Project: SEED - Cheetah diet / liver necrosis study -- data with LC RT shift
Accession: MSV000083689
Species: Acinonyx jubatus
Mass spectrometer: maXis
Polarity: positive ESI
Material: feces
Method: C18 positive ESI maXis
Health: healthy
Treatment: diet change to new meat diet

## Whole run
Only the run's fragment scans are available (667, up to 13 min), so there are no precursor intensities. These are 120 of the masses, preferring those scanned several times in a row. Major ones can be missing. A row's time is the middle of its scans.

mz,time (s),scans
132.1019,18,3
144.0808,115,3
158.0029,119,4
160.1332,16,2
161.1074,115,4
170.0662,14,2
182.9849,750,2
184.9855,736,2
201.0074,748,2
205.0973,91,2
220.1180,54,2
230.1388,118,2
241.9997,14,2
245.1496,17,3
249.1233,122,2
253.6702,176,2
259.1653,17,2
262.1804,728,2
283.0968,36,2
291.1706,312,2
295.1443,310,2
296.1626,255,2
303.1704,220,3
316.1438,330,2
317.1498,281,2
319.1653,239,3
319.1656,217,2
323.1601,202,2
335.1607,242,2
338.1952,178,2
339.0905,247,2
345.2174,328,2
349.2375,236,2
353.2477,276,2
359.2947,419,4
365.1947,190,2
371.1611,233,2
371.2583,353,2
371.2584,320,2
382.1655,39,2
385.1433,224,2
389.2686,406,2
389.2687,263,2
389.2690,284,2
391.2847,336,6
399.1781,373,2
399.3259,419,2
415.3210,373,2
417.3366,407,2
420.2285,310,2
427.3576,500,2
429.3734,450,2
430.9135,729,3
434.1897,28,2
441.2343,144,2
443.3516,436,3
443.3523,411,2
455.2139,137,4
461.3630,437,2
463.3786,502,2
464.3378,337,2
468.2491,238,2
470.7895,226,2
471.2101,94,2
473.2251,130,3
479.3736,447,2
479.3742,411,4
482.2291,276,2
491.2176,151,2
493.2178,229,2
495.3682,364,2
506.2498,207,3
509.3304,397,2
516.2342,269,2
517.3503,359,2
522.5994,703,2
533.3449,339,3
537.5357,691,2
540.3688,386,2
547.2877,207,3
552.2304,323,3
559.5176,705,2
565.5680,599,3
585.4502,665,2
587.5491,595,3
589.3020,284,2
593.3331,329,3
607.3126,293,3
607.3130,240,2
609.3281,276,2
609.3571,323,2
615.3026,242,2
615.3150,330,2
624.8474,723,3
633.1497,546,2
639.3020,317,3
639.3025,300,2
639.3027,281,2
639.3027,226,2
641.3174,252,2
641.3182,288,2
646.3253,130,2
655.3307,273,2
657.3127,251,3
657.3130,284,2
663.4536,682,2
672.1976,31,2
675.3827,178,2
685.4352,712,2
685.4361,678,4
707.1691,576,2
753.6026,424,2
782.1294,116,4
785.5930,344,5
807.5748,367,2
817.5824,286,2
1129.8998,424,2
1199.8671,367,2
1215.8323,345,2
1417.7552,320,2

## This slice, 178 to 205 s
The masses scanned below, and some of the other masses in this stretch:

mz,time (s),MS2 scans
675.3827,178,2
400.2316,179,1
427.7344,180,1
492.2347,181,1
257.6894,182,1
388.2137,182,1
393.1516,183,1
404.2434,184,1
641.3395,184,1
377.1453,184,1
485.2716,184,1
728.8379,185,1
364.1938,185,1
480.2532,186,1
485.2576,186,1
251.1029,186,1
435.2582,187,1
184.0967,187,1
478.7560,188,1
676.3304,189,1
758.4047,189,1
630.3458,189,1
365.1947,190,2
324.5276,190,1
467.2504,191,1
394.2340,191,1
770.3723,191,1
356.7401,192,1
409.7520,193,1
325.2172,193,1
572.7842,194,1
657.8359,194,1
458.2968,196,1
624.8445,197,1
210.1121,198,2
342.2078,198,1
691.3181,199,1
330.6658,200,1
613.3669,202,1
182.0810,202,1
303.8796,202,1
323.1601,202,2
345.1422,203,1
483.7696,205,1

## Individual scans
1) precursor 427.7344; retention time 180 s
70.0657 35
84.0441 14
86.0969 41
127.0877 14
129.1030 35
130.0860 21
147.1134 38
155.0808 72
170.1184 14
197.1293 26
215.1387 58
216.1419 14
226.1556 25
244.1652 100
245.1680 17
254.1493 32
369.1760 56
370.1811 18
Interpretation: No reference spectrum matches. Formula: undetermined. Small ions: 130.0860 C6H12NO2+, 86.0969 C5H12N+, 84.0441 C4H6NO+. Commonly read as 86.0969 (leucine or isoleucine immonium), though other structures fit.

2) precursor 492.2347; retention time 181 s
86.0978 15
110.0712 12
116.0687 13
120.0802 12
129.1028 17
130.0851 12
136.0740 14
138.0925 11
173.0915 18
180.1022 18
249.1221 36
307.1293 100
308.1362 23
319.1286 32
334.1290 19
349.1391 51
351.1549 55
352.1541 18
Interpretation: Tentative composition C19H39N3NaO8S+. This ion alone may not settle the call.

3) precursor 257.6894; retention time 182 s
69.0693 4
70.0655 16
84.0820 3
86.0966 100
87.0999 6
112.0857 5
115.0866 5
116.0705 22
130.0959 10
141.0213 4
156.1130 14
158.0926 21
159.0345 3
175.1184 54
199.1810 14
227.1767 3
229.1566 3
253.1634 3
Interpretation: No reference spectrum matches. Formula: undetermined.

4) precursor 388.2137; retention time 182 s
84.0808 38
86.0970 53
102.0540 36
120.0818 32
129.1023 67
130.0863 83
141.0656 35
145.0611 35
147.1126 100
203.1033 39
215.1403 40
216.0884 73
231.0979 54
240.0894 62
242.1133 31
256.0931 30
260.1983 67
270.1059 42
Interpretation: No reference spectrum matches. Formula: undetermined. Small ions: 147.1126 C6H15N2O2+, 145.0611 C5H9N2O3+, 141.0656 C6H9N2O2+, 130.0863 C6H12NO2+, 129.1023 C6H13N2O+, 84.0808 C5H10N+. Commonly read as 84.0808 (lysine or pipecolate immonium), though other structures fit.

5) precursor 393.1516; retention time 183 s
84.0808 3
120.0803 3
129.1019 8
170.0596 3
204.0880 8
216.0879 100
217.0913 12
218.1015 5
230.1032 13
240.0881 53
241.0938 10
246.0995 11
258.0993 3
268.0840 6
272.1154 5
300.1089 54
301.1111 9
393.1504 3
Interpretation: Tentatively COC(=O)NC(C(=O)OC)C(O)Cc1c(C)nc2n(C)c3nc[nH]c3c(=O)n12 (C16H20N6O6, [M+H]+).
Ranked candidates for C16H20N6O6 [M+H]+:
- COC(=O)NC(C(=O)OC)C(O)Cc1c(C)nc2n(C)c3nc[nH]c3c(=O)n12 (0.65)
- COC(=O)NC(CC(O)c1c(C)nc2n(C)c3nc[nH]c3c(=O)n12)C(=O)OC (in silico) (0.03)
- not listed (0.32)
Annotated peaks:
- 129.1019: C6H13N2O+
- 204.0880: C9H10N5O+
- 216.0879: C10H10N5O+
- 218.1015: C9H16NO5+
- 240.0881: C12H10N5O+
- 246.0995: C11H12N5O2+
- 300.1089: C14H14N5O3+ (C2H7NO3 lost)
- 393.1504: C16H21N6O6+ precursor

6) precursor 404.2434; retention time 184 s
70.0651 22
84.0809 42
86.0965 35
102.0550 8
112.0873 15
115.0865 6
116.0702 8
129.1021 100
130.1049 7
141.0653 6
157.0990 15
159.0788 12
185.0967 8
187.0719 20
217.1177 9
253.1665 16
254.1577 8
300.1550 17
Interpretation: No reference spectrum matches. Formula: undetermined. Small ions: 129.1021 C6H13N2O+, 116.0702 C5H10NO2+, 115.0865 C5H11N2O+, 112.0873 C5H10N3+, 102.0550 C4H8NO2+, 86.0965 C5H12N+, 84.0809 C5H10N+, 70.0651 C4H8N+. Commonly read as 86.0965 (leucine or isoleucine immonium), 84.0809 (lysine or pipecolate immonium), 70.0651 (proline immonium), though other structures fit.

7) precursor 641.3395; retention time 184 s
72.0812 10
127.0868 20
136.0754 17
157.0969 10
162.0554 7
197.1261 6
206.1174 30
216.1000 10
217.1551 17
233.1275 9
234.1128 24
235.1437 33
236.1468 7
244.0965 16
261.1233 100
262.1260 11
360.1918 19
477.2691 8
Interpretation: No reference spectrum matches. Formula: undetermined. Small ions: 157.0969 C7H13N2O2+, 136.0754 C8H10NO+, 127.0868 C6H11N2O+, 72.0812 C4H10N+. Commonly read as 136.0754 (tyrosine immonium), though other structures fit.

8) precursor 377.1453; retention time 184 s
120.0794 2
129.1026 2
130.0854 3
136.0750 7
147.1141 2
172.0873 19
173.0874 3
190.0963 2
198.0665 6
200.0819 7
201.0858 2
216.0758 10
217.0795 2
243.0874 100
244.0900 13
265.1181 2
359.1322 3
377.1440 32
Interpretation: Tentative: Riboflavin (C17H20N4O6, [M+H]+), Cc1cc2nc3c(=O)[nH]c(=O)nc-3n(CC(O)C(O)C(O)CO)c2cc1C, or a close isomer.
Annotated peaks:
- 172.0873: C10H10N3+
- 198.0665: C11H8N3O+
- 200.0819: C11H10N3O+
- 243.0874: C12H11N4O2+
- 377.1440: C17H21N4O6+ precursor

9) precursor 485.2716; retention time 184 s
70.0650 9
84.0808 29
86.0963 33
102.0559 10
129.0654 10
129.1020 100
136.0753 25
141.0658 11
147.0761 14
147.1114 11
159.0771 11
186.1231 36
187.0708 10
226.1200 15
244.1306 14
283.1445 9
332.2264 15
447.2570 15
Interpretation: Likely formula C21H36N6O7 ([M+H]+, ion C21H37N6O7+). A better scan would help confirm this.
Annotated peaks:
- 70.0650: C4H8N+
- 84.0808: C5H10N+
- 86.0963: C5H12N+
- 102.0559: C4H8NO2+
- 129.0654: C5H9N2O2+
- 129.1020: C6H13N2O+
- 136.0753: C8H10NO+
- 141.0658: C6H9N2O2+
- 147.0761: C5H11N2O3+
- 159.0771: C6H11N2O3+
- 186.1231: C8H16N3O2+
- 187.0708: C7H11N2O4+
- 226.1200: C12H18O4+•
- 447.2570: C18H35N6O7+ (C3H2 lost)

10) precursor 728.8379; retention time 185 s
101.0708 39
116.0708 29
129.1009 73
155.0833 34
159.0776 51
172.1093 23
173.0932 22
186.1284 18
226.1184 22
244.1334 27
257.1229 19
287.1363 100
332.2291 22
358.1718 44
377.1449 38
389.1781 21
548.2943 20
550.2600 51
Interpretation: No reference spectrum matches. Formula: undetermined. Small ions: 116.0708 C5H10NO2+, 101.0708 C4H9N2O+.

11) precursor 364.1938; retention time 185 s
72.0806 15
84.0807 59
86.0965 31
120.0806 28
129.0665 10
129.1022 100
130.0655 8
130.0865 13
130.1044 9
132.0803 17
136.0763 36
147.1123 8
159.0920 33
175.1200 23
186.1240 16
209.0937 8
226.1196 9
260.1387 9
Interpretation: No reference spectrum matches. Formula: undetermined. Small ions: 159.0920 C10H11N2+, 132.0803 C9H10N+, 130.0865 C6H12NO2+, 130.0655 C9H8N+, 129.1022 C6H13N2O+, 120.0806 C8H10N+, 86.0965 C5H12N+, 84.0807 C5H10N+, 72.0806 C4H10N+. Commonly read as 159.0920 (tryptophan immonium), 120.0806 (phenylalanine immonium), 86.0965 (leucine or isoleucine immonium), though other structures fit.

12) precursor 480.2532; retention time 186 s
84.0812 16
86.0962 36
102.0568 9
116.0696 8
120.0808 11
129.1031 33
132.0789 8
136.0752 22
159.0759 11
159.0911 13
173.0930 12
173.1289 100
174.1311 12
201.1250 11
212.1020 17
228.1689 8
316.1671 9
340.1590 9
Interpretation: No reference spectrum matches. Formula: undetermined. Small ions: 173.1289 C8H17N2O2+, 120.0808 C8H10N+, 86.0962 C5H12N+, 84.0812 C5H10N+. Commonly read as 86.0962 (leucine or isoleucine immonium), 84.0812 (lysine or pipecolate immonium), though other structures fit.

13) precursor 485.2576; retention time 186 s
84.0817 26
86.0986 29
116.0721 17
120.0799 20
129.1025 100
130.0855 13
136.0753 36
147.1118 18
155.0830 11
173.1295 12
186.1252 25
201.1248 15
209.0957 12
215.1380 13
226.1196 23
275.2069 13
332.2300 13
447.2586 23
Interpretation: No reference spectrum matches. Formula: undetermined. Small ions: 136.0753 C8H10NO+, 129.1025 C6H13N2O+. Commonly read as 136.0753 (tyrosine immonium), though other structures fit.

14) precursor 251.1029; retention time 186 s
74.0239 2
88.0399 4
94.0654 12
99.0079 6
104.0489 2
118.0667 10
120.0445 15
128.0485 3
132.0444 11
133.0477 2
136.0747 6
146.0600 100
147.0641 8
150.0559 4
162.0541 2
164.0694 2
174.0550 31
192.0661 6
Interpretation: Level 3: C12H14N2O4 | [M+H]+ | CC(=O)NC(CC(=O)c1ccccc1N)C(=O)O or isomer.
Annotated peaks:
- 74.0239: C2H4NO2+
- 88.0399: C3H6NO2+
- 94.0654: C6H8N+
- 99.0079: C4H3O3+
- 104.0489: C7H6N+
- 120.0445: C7H6NO+
- 132.0444: C8H6NO+
- 146.0600: C9H8NO+
- 150.0559: C8H8NO2+
- 174.0550: C10H8NO2+ (C2H7NO2 lost)
- 192.0661: C10H10NO3+ (C2H5NO lost)

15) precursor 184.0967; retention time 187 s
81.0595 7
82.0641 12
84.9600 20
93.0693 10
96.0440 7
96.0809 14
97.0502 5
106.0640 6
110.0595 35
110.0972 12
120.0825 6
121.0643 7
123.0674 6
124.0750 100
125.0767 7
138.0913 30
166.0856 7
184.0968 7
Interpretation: Likely formula C9H13NO3 ([M+H]+, ion C9H14NO3+).
Annotated peaks:
- 93.0693: C7H9+ (C2H5NO3 lost)
- 96.0440: C5H6NO+ (C4H8O2 lost)
- 96.0809: C6H10N+ (C3H4O3 lost)
- 110.0595: C6H8NO+ (C3H6O2 lost)
- 110.0972: C7H12N+ (C2H2O3 lost)
- 121.0643: C8H9O+ (CH5NO2 lost)
- 124.0750: C7H10NO+ (C2H4O2 lost)
- 138.0913: C8H12NO+ (CH2O2 lost)
- 166.0856: C9H12NO2+ (H2O lost)
- 184.0968: C9H14NO3+ precursor

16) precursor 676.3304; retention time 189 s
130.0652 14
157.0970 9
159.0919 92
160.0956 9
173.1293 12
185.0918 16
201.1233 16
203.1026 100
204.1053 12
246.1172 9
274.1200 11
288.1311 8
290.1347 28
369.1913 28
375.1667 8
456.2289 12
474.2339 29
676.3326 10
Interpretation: Likely formula C31H45N7O10 ([M+H]+, ion C31H46N7O10+). Likely class: Polypeptides.
Ranked candidates for C31H45N7O10 [M+H]+:
- CC(C)C(N)C(=O)NC(C(=O)NC(Cc1c[nH]c2ccccc12)C(=O)NC(CO)C(=O)N1CCCC1C(=O)NC(CO)C(=O)O)C(C)O (in silico) (0.19)
- not listed (0.81)
Annotated peaks:
- 130.0652: C9H8N+
- 157.0970: C7H13N2O2+
- 159.0919: C10H11N2+
- 173.1293: C8H17N2O2+
- 185.0918: C8H13N2O3+
- 201.1233: C9H17N2O3+
- 203.1026: C8H15N2O4+
- 274.1200: C16H18O4+•
- 288.1311: C10H18N5O5+
- 290.1347: C11H20N3O6+
- 375.1667: C18H23N4O5+
- 676.3326: C31H46N7O10+ precursor

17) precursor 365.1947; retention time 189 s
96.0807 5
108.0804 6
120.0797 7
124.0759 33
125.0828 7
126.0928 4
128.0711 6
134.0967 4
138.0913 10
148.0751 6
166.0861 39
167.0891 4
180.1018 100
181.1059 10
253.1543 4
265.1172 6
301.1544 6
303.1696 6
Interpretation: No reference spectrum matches. Formula: undetermined. Small ions: 138.0913 C8H12NO+, 128.0711 C6H10NO2+, 124.0759 C7H10NO+, 108.0804 C7H10N+.

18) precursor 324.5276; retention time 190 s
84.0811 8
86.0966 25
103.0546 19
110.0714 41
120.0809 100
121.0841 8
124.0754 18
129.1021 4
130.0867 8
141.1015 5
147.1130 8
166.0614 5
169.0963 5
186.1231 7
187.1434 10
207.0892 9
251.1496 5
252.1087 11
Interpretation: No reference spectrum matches. Formula: undetermined. Small ions: 124.0754 C7H10NO+, 120.0809 C8H10N+, 110.0714 C5H8N3+, 103.0546 C8H7+, 86.0966 C5H12N+, 84.0811 C5H10N+. Commonly read as 120.0809 (phenylalanine immonium), 110.0714 (histidine immonium), 86.0966 (leucine or isoleucine immonium), though other structures fit.

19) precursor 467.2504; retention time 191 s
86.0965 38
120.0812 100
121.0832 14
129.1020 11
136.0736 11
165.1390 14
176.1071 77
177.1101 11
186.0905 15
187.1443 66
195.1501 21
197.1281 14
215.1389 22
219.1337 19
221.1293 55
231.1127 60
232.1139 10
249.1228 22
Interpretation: Likely formula C22H34N4O7 ([M+H]+, ion C22H35N4O7+). Likely class: Polypeptides.
Ranked candidates for C22H34N4O7 [M+H]+:
- CC(C)CC(NC(=O)C(NC(=O)C(N)Cc1ccccc1)C(C)O)C(=O)NC(CO)C(=O)O (in silico) (0.16)
- CCC(C)C(NC(=O)C(NC(=O)C(N)Cc1ccccc1)C(C)O)C(=O)NC(CO)C(=O)O (in silico) (0.07)
- not listed (0.77)
Annotated peaks:
- 86.0965: C5H12N+
- 120.0812: C8H10N+
- 129.1020: C6H13N2O+
- 165.1390: C10H17N2+
- 176.1071: C11H14NO+
- 186.0905: C12H12NO+
- 187.1443: C9H19N2O2+
- 195.1501: C11H19N2O+
- 197.1281: C10H17N2O2+
- 215.1389: C10H19N2O3+
- 219.1337: C9H19N2O4+
- 221.1293: C12H17N2O2+
- 231.1127: C13H15N2O2+
- 249.1228: C13H17N2O3+

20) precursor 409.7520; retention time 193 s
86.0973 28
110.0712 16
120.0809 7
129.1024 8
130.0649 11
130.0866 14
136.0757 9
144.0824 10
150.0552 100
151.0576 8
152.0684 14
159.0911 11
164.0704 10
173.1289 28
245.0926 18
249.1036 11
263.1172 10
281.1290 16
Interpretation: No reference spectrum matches. Formula: undetermined. Small ions: 173.1289 C8H17N2O2+, 136.0757 C8H10NO+, 130.0866 C6H12NO2+, 130.0649 C9H8N+, 129.1024 C6H13N2O+, 120.0809 C8H10N+, 110.0712 C5H8N3+. Commonly read as 110.0712 (histidine immonium), though other structures fit.

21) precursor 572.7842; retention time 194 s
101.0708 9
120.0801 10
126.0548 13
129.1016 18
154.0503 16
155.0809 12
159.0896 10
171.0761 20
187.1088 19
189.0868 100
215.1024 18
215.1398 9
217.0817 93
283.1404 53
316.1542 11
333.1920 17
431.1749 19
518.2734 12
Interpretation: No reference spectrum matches. Formula: undetermined. Small ions: 171.0761 C7H11N2O3+, 154.0503 C7H8NO3+, 126.0548 C6H8NO2+, 101.0708 C4H9N2O+.

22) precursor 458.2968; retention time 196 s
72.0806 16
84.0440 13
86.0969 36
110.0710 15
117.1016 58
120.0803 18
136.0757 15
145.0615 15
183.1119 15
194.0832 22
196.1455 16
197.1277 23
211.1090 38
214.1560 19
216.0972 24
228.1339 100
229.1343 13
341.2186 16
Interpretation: Likely formula C21H39N5O6 ([M+H]+, ion C21H40N5O6+).
Ranked candidates for C21H39N5O6 [M+H]+:
- CC(C)CC(NC(=O)C(CCC(N)=O)NC(=O)C(N)C(C)C)C(=O)NC(C(=O)O)C(C)C (in silico) (0.11)
- CCC(C)C(NC(=O)C(CCC(N)=O)NC(=O)C(N)C(C)C)C(=O)NC(C(=O)O)C(C)C (in silico) (0.03)
- not listed (0.86)
Annotated peaks:
- 72.0806: C4H10N+
- 84.0440: C4H6NO+
- 86.0969: C5H12N+
- 110.0710: C5H8N3+
- 117.1016: C5H13N2O+
- 120.0803: C8H10N+
- 136.0757: C8H10NO+
- 145.0615: C5H9N2O3+
- 194.0832: C13H10N2+•
- 197.1277: C10H17N2O2+
- 214.1560: C10H20N3O2+
- 216.0972: C8H14N3O4+
- 228.1339: C10H18N3O3+
- 341.2186: C16H29N4O4+

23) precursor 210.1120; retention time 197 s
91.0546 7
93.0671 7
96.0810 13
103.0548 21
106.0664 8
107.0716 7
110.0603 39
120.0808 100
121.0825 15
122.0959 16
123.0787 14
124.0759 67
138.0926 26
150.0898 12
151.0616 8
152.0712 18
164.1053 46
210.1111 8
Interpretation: Likely formula C11H15NO3 ([M+H]+, ion C11H16NO3+).
Annotated peaks:
- 91.0546: C7H7+
- 96.0810: C6H10N+
- 103.0548: C8H7+
- 110.0603: C6H8NO+
- 120.0808: C8H10N+ (C3H6O3 lost)
- 122.0959: C8H12N+ (C3H4O3 lost)
- 124.0759: C7H10NO+ (C4H6O2 lost)
- 152.0712: C8H10NO2+ (C3H6O lost)
- 210.1111: C11H16NO3+ precursor

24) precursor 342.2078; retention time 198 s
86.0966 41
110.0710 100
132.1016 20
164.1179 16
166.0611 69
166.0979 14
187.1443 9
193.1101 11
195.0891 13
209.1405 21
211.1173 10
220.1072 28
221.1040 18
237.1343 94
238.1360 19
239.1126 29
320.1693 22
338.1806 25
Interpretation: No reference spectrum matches. Formula: undetermined. Small ions: 166.0979 C8H12N3O+, 132.1016 C6H14NO2+, 110.0710 C5H8N3+, 86.0966 C5H12N+. Commonly read as 110.0710 (histidine immonium), 86.0966 (leucine or isoleucine immonium), though other structures fit.

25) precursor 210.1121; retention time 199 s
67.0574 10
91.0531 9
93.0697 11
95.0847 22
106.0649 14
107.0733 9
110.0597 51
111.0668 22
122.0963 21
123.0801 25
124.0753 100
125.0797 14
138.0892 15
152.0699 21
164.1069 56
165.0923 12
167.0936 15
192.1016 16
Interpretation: Likely formula C11H15NO3 ([M+H]+, ion C11H16NO3+).
Annotated peaks:
- 93.0697: C7H9+
- 95.0847: C7H11+
- 106.0649: C7H8N+
- 110.0597: C6H8NO+
- 122.0963: C8H12N+ (C3H4O3 lost)
- 123.0801: C8H11O+ (C3H5NO2 lost)
- 124.0753: C7H10NO+ (C4H6O2 lost)
- 152.0699: C8H10NO2+ (C3H6O lost)
- 164.1069: C10H14NO+ (CH2O2 lost)
- 167.0936: C9H13NO2+•
- 192.1016: C11H14NO2+ (H2O lost)

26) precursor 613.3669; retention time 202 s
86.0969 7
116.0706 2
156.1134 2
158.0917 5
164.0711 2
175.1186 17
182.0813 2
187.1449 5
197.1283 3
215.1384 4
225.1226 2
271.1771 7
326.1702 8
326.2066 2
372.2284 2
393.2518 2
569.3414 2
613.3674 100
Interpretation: Likely formula C27H48N8O8 ([M+H]+, ion C27H49N8O8+).
Annotated peaks:
- 86.0969: C5H12N+
- 116.0706: C5H10NO2+
- 156.1134: C7H14N3O+
- 158.0917: C6H12N3O2+
- 164.0711: C9H10NO2+
- 175.1186: C6H15N4O2+
- 182.0813: C9H12NO3+
- 187.1449: C9H19N2O2+
- 197.1283: C10H17N2O2+
- 215.1384: C10H19N2O3+
- 225.1226: C11H17N2O3+
- 271.1771: C12H23N4O3+
- 372.2284: C21H30N3O3+
- 393.2518: C22H35NO5+•
- 569.3414: C25H45N8O7+ (C2H4O lost)
- 613.3674: C27H49N8O8+ precursor

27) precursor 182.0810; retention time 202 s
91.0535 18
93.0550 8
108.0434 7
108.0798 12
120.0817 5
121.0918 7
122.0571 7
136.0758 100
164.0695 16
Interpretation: Tentative composition C9H12NO3+. This spectrum alone may not be enough to confirm it.
Annotated peaks:
- 91.0535: C7H7+ (C2H5NO3 lost)
- 93.0550: C3H9O3+ (C6H3N lost)
- 108.0434: C6H6NO+ (C3H6O2 lost)
- 108.0798: C7H10N+ (C2H2O3 lost)
- 120.0817: C8H10N+ (CH2O3 lost)
- 136.0758: C8H10NO+ (CH2O2 lost)

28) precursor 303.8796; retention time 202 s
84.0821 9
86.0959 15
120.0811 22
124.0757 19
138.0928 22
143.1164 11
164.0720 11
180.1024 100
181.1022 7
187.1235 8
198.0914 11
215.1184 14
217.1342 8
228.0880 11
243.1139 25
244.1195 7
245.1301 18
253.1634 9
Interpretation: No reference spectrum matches. Formula: undetermined.

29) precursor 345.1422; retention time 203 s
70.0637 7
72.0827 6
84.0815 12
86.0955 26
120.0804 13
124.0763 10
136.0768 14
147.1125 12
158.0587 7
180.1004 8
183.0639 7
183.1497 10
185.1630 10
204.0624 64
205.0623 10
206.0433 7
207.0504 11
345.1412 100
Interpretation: Ion formula C16H22N2NaO5+; adduct and structure open. This ion alone may not settle the call.
Annotated peaks:
- 84.0815: C5H10N+
- 86.0955: C5H12N+
- 120.0804: C8H10N+
- 124.0763: C7H10NO+
- 147.1125: C6H15N2O2+
- 180.1004: C8H15NNaO2+
- 183.1497: C10H19N2O+
- 204.0624: C9H11NNaO3+
- 206.0433: C8H9NNaO4+
- 207.0504: C8H10NNaO4+•
- 345.1412: C16H22N2NaO5+ precursor

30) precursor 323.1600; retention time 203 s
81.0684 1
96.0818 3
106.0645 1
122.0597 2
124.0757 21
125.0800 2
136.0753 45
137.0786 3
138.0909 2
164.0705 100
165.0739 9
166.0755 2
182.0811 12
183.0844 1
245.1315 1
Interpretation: Tentative composition C16H23N2O5+.
Annotated peaks:
- 124.0757: C7H10NO+
- 136.0753: C8H10NO+
- 164.0705: C9H10NO2+
- 182.0811: C9H12NO3+

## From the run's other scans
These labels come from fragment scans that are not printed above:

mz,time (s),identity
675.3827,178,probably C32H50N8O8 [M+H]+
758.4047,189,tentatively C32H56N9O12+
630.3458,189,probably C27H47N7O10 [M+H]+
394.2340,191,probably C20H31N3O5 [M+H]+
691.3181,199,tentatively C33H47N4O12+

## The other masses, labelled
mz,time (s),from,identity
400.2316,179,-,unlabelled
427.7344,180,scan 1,unlabelled
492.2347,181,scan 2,tentatively C19H39N3NaO8S+
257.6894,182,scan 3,unlabelled
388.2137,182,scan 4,unlabelled
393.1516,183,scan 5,"tentatively COC(=O)NC(C(=O)OC)C(O)Cc1c(C)nc2n(C)c3nc[nH]c3c(=O)n12, C16H20N6O6 [M+H]+"
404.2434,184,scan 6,unlabelled
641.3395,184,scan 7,unlabelled
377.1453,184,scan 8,"tentatively Riboflavin or an isomer, C17H20N4O6 [M+H]+"
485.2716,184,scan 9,probably C21H36N6O7 [M+H]+
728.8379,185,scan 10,unlabelled
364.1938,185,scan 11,unlabelled
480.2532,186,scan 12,unlabelled
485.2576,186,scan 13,unlabelled
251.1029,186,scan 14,"tentatively CC(=O)NC(CC(=O)c1ccccc1N)C(=O)O or an isomer, C12H14N2O4 [M+H]+"
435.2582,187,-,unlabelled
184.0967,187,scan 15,probably C9H13NO3 [M+H]+
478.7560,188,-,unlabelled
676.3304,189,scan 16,probably C31H45N7O10 [M+H]+
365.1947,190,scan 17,unlabelled
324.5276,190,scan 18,unlabelled
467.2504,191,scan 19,probably C22H34N4O7 [M+H]+
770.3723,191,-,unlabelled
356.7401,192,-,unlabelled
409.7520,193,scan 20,unlabelled
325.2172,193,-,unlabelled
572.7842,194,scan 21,unlabelled
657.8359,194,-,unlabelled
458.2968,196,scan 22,probably C21H39N5O6 [M+H]+
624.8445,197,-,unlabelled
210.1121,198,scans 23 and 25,probably C11H15NO3 [M+H]+
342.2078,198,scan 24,unlabelled
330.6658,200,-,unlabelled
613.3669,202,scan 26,probably C27H48N8O8 [M+H]+
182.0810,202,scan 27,tentatively C9H12NO3+
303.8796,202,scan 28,unlabelled
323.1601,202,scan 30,tentatively C16H23N2O5+
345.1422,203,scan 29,probably C16H22N2NaO5+
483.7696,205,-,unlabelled